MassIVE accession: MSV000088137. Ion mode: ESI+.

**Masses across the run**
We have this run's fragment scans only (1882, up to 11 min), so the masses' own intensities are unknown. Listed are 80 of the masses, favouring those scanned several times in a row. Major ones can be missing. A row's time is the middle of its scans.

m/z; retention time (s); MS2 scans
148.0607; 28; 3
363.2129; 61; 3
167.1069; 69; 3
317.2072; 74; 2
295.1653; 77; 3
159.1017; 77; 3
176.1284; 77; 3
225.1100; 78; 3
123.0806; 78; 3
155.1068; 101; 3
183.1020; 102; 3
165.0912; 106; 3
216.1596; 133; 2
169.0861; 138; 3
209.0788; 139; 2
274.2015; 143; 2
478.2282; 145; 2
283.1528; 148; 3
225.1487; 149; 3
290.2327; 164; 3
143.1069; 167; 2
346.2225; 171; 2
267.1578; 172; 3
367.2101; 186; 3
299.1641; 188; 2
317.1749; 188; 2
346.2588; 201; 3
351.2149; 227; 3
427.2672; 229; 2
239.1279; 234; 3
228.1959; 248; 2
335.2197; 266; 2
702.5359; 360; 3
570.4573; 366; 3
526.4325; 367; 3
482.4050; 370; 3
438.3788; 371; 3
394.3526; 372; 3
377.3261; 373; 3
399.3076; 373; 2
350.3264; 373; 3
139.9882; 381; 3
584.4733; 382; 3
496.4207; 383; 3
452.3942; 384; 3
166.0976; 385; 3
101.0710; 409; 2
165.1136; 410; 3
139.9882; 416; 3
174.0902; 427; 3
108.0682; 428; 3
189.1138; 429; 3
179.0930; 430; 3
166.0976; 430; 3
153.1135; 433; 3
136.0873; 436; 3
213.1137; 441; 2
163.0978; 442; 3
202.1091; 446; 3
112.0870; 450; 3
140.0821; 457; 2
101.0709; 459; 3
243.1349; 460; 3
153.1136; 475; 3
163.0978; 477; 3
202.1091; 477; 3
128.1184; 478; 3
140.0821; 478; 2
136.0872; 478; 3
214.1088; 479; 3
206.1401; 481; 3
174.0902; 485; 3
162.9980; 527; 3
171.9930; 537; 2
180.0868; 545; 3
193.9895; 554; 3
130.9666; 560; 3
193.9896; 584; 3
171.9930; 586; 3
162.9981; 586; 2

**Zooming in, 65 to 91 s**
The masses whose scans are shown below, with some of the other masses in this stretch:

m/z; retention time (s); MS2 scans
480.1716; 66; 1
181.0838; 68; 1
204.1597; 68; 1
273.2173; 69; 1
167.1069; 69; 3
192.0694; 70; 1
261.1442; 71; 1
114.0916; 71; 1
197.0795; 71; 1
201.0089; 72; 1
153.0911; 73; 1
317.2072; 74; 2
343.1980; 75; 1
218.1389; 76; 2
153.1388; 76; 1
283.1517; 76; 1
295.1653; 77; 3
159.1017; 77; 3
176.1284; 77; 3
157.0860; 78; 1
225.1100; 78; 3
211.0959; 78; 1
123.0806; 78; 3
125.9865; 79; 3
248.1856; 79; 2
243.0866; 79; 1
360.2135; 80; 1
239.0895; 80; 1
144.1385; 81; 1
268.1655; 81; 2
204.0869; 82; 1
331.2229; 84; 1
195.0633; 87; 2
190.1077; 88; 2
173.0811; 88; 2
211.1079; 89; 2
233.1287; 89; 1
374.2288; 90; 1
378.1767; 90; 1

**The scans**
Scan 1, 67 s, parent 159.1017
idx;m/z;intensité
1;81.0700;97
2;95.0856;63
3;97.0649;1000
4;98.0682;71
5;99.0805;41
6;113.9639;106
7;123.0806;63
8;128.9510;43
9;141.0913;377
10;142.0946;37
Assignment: C8H15O3+; most likely C8H14O3 as [M+H]+. No structure assigned.
Annotated peaks: 81.0700 C6H9+ (loss of C2H6O3) | 95.0856 C7H11+ (loss of CH2O2 + H2O) | 97.0649 C6H9O+ (loss of C2H6O2) | 99.0805 C6H11O+ (loss of C2H4O2) | 123.0806 C8H11O+ (loss of 2 H2O) | 141.0913 C8H13O2+ (loss of H2O)

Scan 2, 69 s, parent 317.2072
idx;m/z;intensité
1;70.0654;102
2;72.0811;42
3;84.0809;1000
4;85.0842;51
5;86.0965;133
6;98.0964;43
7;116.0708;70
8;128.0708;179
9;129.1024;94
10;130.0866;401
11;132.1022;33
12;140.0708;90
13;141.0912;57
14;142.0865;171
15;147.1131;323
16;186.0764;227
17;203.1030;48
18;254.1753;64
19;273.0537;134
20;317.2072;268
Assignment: C15H29N2O5+; most likely C15H28N2O5 as [M+H]+. No structure assigned. Class: Carboxylic acids and derivatives.
Possible structures for C15H28N2O5 [M+H]+ (probability): 13% 9-[[(5S)-5-amino-5-carboxypentyl]amino]-9-oxononanoic acid, NC(CCCCNC(=O)CCCCCCCC(=O)O)C(=O)O | 4% 9-[[(1S)-5-amino-1-carboxypentyl]amino]-9-oxononanoic acid, NCCCCC(NC(=O)CCCCCCCC(=O)O)C(=O)O (in silico) | 83% something else
Annotated peaks: 70.0654 C4H8N+ | 72.0811 C4H10N+ | 84.0809 C5H10N+ | 86.0965 C5H12N+ | 98.0964 C6H12N+ | 116.0708 C5H10NO2+ | 128.0708 C6H10NO2+ | 129.1024 C6H13N2O+ | 130.0866 C6H12NO2+ | 140.0708 C7H10NO2+ | 141.0912 C8H13O2+ | 142.0865 C7H12NO2+ | 147.1131 C6H15N2O2+ | 186.0764 C8H12NO4+ | 203.1030 C8H15N2O4+ | 254.1753 C14H24NO3+ (loss of CH5NO2) | 317.2072 C15H29N2O5+ (precursor)

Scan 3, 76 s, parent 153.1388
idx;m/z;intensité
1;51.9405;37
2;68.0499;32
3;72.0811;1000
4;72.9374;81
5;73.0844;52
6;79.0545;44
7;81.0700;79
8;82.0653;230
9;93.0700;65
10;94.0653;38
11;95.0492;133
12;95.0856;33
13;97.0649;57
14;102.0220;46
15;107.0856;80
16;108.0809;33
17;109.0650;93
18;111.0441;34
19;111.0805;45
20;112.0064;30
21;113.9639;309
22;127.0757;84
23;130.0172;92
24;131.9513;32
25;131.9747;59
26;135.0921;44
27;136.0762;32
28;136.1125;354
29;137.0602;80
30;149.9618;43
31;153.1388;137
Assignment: Ion formula probably C9H17N2+. Another ion of the same compound would help confirm this.
Annotated peaks: 72.0811 C4H10N+ (loss of C5H7N) | 79.0545 C6H7+ (loss of C3H10N2) | 81.0700 C6H9+ (loss of C3H8N2) | 82.0653 C5H8N+ (loss of C4H9N) | 93.0700 C7H9+ (loss of C2H8N2) | 107.0856 C8H11+ (loss of CH6N2) | 136.1125 C9H14N+ (loss of NH3) | 153.1388 C9H17N2+ (precursor)

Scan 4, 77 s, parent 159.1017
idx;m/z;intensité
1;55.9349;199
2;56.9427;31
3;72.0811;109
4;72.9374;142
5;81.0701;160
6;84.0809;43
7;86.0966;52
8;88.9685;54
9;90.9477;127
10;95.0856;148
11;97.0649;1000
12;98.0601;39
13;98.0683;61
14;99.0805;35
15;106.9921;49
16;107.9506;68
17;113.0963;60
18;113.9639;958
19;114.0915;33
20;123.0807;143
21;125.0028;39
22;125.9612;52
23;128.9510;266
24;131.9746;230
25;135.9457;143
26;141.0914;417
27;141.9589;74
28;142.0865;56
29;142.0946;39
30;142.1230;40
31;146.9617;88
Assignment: C8H15O3+; most likely C8H14O3 as [M+H]+. No structure assigned. Some main peaks are unassigned, so the spectrum may be mixed.

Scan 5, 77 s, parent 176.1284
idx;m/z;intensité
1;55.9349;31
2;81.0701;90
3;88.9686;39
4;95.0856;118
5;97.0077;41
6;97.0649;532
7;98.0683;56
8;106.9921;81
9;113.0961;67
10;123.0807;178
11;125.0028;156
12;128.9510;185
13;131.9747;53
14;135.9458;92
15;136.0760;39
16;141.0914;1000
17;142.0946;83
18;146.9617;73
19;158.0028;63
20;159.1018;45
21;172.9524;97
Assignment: Comes out with scan 1, and together they fit one molecule, C8H14O3, as [M+H]+ there and [M+NH4]+ here. The ion is then C8H18NO3+.
Possible structures for C8H14O3 [M+NH4]+ (probability): 5% 5-ethyl-5-[(1R)-1-hydroxyethyl]oxolan-2-one, CCC1(C(C)O)CCC(=O)O1 | 5% 4-ethyl-5-oxohexanoic acid, CCC(CCC(=O)O)C(C)=O | 4% 6-(1-hydroxyethyl)-5-methyloxan-2-one, CC(O)C1OC(=O)CCC1C | 86% something else
Annotated peaks: 81.0701 C6H9+ | 95.0856 C7H11+ | 97.0649 C6H9O+ | 113.0961 C7H13O+ (loss of CH5NO2) | 123.0807 C8H11O+ (loss of 2 H2O + NH3) | 141.0914 C8H13O2+ (loss of H2O + NH3) | 159.1018 C8H15O3+ (loss of NH3)

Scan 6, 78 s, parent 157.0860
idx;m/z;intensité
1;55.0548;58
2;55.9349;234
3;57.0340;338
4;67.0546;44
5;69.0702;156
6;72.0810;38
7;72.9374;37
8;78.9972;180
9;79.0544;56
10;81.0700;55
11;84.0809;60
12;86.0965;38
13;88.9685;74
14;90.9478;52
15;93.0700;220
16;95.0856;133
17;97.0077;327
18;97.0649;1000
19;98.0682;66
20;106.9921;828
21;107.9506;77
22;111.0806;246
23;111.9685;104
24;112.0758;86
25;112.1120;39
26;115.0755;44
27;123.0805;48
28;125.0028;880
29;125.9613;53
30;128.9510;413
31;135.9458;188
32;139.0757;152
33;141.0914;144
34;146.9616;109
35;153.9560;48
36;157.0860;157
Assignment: C8H13O3+; most likely C8H12O3 as [M+H]+. No structure assigned. Some main peaks are unassigned, so the spectrum may be mixed.

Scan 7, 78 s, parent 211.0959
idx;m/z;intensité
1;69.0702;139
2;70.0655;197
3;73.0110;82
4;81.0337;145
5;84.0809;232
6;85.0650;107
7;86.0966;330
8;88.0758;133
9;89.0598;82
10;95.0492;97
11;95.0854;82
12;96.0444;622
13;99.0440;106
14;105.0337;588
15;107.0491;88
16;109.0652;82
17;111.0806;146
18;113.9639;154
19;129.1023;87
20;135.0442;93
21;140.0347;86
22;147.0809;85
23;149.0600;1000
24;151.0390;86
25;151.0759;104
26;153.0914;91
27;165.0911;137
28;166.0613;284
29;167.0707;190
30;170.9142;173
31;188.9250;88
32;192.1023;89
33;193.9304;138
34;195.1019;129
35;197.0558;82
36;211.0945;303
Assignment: Neutral losses: CH2O2 to 165.0911, C2H4O2 to 151.0759. Fragments with one fitting formula: 151.0759 C9H11O2+, 140.0347 C6H6NO3+, 129.1023 C6H13N2O+, 111.0806 C7H11O+, 109.0652 C7H9O+, 107.0491 C7H7O+, 99.0440 C5H7O2+, 95.0854 C7H11+, 95.0492 C6H7O+, 89.0598 C4H9O2+, 88.0758 C4H10NO+, 85.0650 C5H9O+, 81.0337 C5H5O+, 70.0655 C4H8N+, 69.0702 C5H9+. Possible markers: 70.0655 (proline immonium).

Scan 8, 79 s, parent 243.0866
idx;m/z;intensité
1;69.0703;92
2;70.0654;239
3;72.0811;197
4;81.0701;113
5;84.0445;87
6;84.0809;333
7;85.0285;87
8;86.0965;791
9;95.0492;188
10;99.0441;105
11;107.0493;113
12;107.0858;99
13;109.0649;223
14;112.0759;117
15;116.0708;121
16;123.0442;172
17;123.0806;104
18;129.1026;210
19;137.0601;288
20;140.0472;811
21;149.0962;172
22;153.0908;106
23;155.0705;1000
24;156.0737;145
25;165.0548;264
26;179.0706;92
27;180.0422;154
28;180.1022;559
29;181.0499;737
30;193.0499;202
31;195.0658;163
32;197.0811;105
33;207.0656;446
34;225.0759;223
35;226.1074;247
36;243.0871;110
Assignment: Neutral losses: H2O to 225.0759, 2 H2O to 207.0656, CH2O2 to 197.0811. Fragments with one fitting formula: 155.0705 C8H11O3+, 123.0806 C8H11O+, 123.0442 C7H7O2+, 112.0759 C6H10NO+, 109.0649 C7H9O+, 107.0858 C8H11+, 107.0493 C7H7O+, 99.0441 C5H7O2+, 95.0492 C6H7O+, 85.0285 C4H5O2+, 84.0809 C5H10N+, 84.0445 C4H6NO+, 81.0701 C6H9+, 72.0811 C4H10N+, 70.0654 C4H8N+, 69.0703 C5H9+. Possible markers: 84.0809 (lysine or pipecolate immonium), 70.0654 (proline immonium).

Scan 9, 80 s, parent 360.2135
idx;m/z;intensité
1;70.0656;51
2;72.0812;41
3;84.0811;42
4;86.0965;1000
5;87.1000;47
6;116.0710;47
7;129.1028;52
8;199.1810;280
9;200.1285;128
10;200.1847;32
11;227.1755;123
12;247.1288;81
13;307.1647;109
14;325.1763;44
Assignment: [M+H]+ of C16H29N3O6; a weak lead is Leu-Leu-Asp, CC(C)CC(N)C(=O)NC(CC(C)C)C(=O)NC(CC(=O)O)C(=O)O or something close to it.
Possible structures for C16H29N3O6 [M+H]+ (probability): 30% Leu-Leu-Asp, CC(C)CC(N)C(=O)NC(CC(C)C)C(=O)NC(CC(=O)O)C(=O)O | 7% Leu-Ile-Asp, CCC(C)C(NC(=O)C(N)CC(C)C)C(=O)NC(CC(=O)O)C(=O)O | 5% Ile-Leu-Asp, CCC(C)C(N)C(=O)NC(CC(C)C)C(=O)NC(CC(=O)O)C(=O)O | 5% Ile-Ile-Asp, CCC(C)C(N)C(=O)NC(C(=O)NC(CC(=O)O)C(=O)O)C(C)CC | 53% something else
Annotated peaks: 70.0656 C4H8N+ | 72.0812 C4H10N+ | 84.0811 C5H10N+ | 86.0965 C5H12N+ | 116.0710 C5H10NO2+ | 129.1028 C6H13N2O+ | 199.1810 C11H23N2O+ | 200.1285 C10H18NO3+ | 227.1755 C12H23N2O2+ | 247.1288 C10H19N2O5+ | 307.1647 C16H23N2O4+ (loss of 2 H2O + NH3) | 325.1763 C16H25N2O5+ (loss of H2O + NH3)

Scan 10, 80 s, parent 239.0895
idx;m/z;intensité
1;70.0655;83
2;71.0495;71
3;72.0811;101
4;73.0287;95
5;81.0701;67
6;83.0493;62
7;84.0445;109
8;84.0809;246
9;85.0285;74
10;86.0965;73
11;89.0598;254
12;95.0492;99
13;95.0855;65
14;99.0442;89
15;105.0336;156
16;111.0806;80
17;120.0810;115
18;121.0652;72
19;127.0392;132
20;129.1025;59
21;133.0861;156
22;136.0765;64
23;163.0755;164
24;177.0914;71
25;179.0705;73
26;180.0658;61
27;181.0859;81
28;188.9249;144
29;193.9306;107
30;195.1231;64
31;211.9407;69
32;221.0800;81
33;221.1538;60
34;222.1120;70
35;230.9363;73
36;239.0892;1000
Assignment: Neutral losses: H2O to 221.0800. Fragments with one fitting formula: 136.0765 C8H10NO+, 133.0861 C6H13O3+, 129.1025 C6H13N2O+, 127.0392 C6H7O3+, 120.0810 C8H10N+, 111.0806 C7H11O+, 99.0442 C5H7O2+, 95.0855 C7H11+, 95.0492 C6H7O+, 89.0598 C4H9O2+, 86.0965 C5H12N+, 85.0285 C4H5O2+, 84.0809 C5H10N+, 84.0445 C4H6NO+, 83.0493 C5H7O+, 81.0701 C6H9+, 73.0287 C3H5O2+, 72.0811 C4H10N+, 71.0495 C4H7O+, 70.0655 C4H8N+. Possible markers: 136.0765 (tyrosine immonium), 133.0861 (polyethylene glycol unit), 120.0810 (phenylalanine immonium).

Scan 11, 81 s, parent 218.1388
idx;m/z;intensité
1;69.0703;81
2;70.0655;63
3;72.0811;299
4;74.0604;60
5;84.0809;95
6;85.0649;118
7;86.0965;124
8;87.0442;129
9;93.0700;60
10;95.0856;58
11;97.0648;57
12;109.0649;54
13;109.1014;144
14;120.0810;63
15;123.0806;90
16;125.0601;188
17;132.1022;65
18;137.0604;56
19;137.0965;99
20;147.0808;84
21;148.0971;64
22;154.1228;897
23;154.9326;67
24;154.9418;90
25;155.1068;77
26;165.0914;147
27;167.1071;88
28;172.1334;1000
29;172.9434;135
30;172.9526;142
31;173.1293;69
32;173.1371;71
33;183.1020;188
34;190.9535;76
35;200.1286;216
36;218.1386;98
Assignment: Ion formula C10H20NO4+; adduct and structure open. Class: Carboxylic acids and derivatives.
Annotated peaks: 69.0703 C5H9+ | 70.0655 C4H8N+ | 72.0811 C4H10N+ | 74.0604 C3H8NO+ | 84.0809 C5H10N+ | 85.0649 C5H9O+ | 86.0965 C5H12N+ | 87.0442 C4H7O2+ | 93.0700 C7H9+ | 95.0856 C7H11+ | 97.0648 C6H9O+ | 109.0649 C7H9O+ | 109.1014 C8H13+ | 120.0810 C8H10N+ | 123.0806 C8H11O+ | 125.0601 C7H9O2+ | 132.1022 C6H14NO2+ (loss of C4H6O2) | 137.0604 C8H9O2+ | 137.0965 C9H13O+ | 147.0808 C10H11O+ | 148.0971 C6H14NO3+ (loss of C4H6O) | 154.1228 C9H16NO+ (loss of CH2O2 + H2O) | 155.1068 C9H15O2+ (loss of CH5NO2) | 165.0914 C10H13O2+ (loss of 2 H2O + NH3) | 172.1334 C9H18NO2+ (loss of CH2O2) | 183.1020 C10H15O3+ (loss of H2O + NH3) | 200.1286 C10H18NO3+ (loss of H2O) | 218.1386 C10H20NO4+ (precursor)

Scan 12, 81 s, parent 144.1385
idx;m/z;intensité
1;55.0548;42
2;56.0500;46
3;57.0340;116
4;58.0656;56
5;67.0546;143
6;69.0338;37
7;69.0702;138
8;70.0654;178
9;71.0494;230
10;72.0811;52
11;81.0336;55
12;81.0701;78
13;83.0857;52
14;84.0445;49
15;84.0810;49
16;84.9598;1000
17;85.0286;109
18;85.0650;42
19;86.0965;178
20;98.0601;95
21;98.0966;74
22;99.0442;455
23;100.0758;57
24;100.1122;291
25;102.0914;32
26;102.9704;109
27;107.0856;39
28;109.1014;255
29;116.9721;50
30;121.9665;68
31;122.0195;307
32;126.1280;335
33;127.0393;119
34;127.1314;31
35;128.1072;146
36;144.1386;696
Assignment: C8H18NO+; most likely C8H17NO as [M+H]+. No structure assigned.

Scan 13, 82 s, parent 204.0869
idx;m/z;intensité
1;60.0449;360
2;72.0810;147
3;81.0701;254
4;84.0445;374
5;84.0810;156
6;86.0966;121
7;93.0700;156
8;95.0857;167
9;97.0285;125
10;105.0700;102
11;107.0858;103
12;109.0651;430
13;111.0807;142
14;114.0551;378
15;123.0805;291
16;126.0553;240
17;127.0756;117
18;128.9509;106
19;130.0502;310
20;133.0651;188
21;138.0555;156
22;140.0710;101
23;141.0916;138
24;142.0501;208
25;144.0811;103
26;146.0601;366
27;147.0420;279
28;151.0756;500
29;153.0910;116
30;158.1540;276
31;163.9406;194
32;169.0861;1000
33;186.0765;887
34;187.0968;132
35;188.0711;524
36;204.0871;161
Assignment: Ion formula probably C8H14NO5+.
Annotated peaks: 60.0449 C2H6NO+ | 72.0810 C4H10N+ | 81.0701 C6H9+ | 84.0445 C4H6NO+ | 84.0810 C5H10N+ | 86.0966 C5H12N+ | 93.0700 C7H9+ | 95.0857 C7H11+ | 97.0285 C5H5O2+ | 109.0651 C7H9O+ (loss of CH5NO4) | 111.0807 C7H11O+ (loss of CH3NO4) | 114.0551 C5H8NO2+ (loss of C3H6O3) | 126.0553 C6H8NO2+ (loss of C2H6O3) | 127.0756 C7H11O2+ (loss of CH3NO3) | 130.0502 C5H8NO3+ (loss of C3H6O2) | 138.0555 C7H8NO2+ | 140.0710 C7H10NO2+ (loss of CH2O2 + H2O) | 142.0501 C6H8NO3+ (loss of C2H6O2) | 186.0765 C8H12NO4+ (loss of H2O) | 204.0871 C8H14NO5+ (precursor)

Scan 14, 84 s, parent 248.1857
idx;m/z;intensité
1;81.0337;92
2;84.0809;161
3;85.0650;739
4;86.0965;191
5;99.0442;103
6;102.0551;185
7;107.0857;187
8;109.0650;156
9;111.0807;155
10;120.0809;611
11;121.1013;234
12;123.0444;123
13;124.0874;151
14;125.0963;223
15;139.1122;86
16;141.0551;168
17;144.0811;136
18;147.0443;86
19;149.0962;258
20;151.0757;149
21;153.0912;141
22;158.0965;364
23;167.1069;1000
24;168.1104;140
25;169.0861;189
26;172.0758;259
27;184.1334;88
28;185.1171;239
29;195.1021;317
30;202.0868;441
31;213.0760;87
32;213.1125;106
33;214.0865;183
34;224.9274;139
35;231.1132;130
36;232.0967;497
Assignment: Ion formula C12H26NO4+; adduct and structure open. A better scan would help confirm this.
Annotated peaks: 81.0337 C5H5O+ | 85.0650 C5H9O+ | 99.0442 C5H7O2+ | 107.0857 C8H11+ | 109.0650 C7H9O+ | 111.0807 C7H11O+ | 121.1013 C9H13+ | 123.0444 C7H7O2+ | 125.0963 C8H13O+ | 139.1122 C9H15O+ | 149.0962 C10H13O+ | 153.0912 C9H13O2+ | 167.1069 C10H15O2+ | 184.1334 C10H18NO2+ | 185.1171 C10H17O3+

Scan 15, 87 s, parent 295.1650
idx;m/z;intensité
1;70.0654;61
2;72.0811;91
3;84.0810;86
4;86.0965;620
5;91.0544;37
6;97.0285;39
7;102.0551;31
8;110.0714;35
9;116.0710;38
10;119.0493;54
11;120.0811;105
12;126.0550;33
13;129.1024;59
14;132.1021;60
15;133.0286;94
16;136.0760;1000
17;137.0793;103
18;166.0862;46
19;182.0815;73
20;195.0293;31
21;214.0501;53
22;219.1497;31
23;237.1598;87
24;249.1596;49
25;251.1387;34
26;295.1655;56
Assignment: [M+H]+ of C15H22N2O4: H-Leu-Tyr-OH, CC(C)CC(N)C(=O)NC(Cc1ccc(O)cc1)C(=O)O, or an isomer much like it.
Possible structures for C15H22N2O4 [M+H]+ (probability): 22% H-Leu-Tyr-OH, CC(C)CC(N)C(=O)NC(Cc1ccc(O)cc1)C(=O)O | 7% Ile-Tyr, CCC(C)C(N)C(=O)NC(Cc1ccc(O)cc1)C(=O)O | 71% something else
Annotated peaks: 70.0654 C4H8N+ | 72.0811 C4H10N+ | 84.0810 C5H10N+ | 86.0965 C5H12N+ | 119.0493 C8H7O+ | 120.0811 C8H10N+ | 129.1024 C6H13N2O+ | 132.1021 C6H14NO2+ | 133.0286 C8H5O2+ | 136.0760 C8H10NO+ | 166.0862 C9H12NO2+ | 182.0815 C9H12NO3+ | 237.1598 C13H21N2O2+ (loss of C2H2O2) | 249.1596 C14H21N2O2+ (loss of CH2O2) | 295.1655 C15H23N2O4+ (precursor)

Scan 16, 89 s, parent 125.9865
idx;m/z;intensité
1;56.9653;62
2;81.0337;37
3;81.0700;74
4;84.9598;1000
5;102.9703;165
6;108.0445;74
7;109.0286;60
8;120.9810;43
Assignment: Likely calcium adduct ion: CaC3H4NO2+.

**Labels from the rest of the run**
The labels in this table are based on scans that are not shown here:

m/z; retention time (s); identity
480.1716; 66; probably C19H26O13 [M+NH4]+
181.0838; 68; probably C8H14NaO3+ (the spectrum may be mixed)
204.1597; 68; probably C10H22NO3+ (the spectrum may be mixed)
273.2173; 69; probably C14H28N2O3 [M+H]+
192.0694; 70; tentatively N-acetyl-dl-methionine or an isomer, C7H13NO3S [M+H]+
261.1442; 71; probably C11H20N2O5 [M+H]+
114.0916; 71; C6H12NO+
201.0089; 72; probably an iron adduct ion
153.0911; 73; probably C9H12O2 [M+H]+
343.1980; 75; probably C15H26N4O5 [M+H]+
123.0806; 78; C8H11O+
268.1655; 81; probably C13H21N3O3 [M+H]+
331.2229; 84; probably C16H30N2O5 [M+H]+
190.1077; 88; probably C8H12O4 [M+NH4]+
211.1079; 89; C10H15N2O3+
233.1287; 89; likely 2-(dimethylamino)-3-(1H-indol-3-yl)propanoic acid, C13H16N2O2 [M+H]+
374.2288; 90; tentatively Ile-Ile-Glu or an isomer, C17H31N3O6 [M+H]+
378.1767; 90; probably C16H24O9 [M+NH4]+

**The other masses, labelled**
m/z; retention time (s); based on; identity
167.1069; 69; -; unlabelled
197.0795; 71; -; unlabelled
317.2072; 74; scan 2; probably C15H28N2O5 [M+H]+
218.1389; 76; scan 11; C10H20NO4+
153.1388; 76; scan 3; tentatively C9H17N2+
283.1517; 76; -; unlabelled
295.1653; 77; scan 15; H-Leu-Tyr-OH or an isomer, C15H22N2O4 [M+H]+
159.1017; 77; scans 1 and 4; probably C8H14O3 [M+H]+
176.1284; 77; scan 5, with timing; probably [M+NH4]+ of the molecule that gives 159.1017 (C8H14O3)
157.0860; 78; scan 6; probably C8H12O3 [M+H]+ (the spectrum may be mixed)
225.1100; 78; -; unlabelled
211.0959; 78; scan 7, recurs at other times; unlabelled (perhaps background, or a peak's tail)
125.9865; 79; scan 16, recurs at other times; probably a calcium adduct ion (perhaps background, or a peak's tail)
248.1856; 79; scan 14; probably C12H26NO4+
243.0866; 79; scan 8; unlabelled
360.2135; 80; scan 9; tentatively Leu-Leu-Asp or an isomer, C16H29N3O6 [M+H]+
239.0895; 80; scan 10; unlabelled
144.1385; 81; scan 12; probably C8H17NO [M+H]+
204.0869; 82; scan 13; tentatively C8H14NO5+
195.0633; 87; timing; probably [M+Na]+ of the molecule that gives 190.1077 (C8H12O4)
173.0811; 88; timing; probably [M+H]+ of the molecule that gives 190.1077 (C8H12O4)

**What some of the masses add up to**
- At 77 s, 2 masses probably come from one molecule, C8H14O3: 159.1017 [M+H]+ and 176.1284 [M+NH4]+.
- At 88 s, 3 masses probably come from one molecule, C8H12O4: 190.1077 [M+NH4]+, 173.0811 [M+H]+ and 195.0633 [M+Na]+.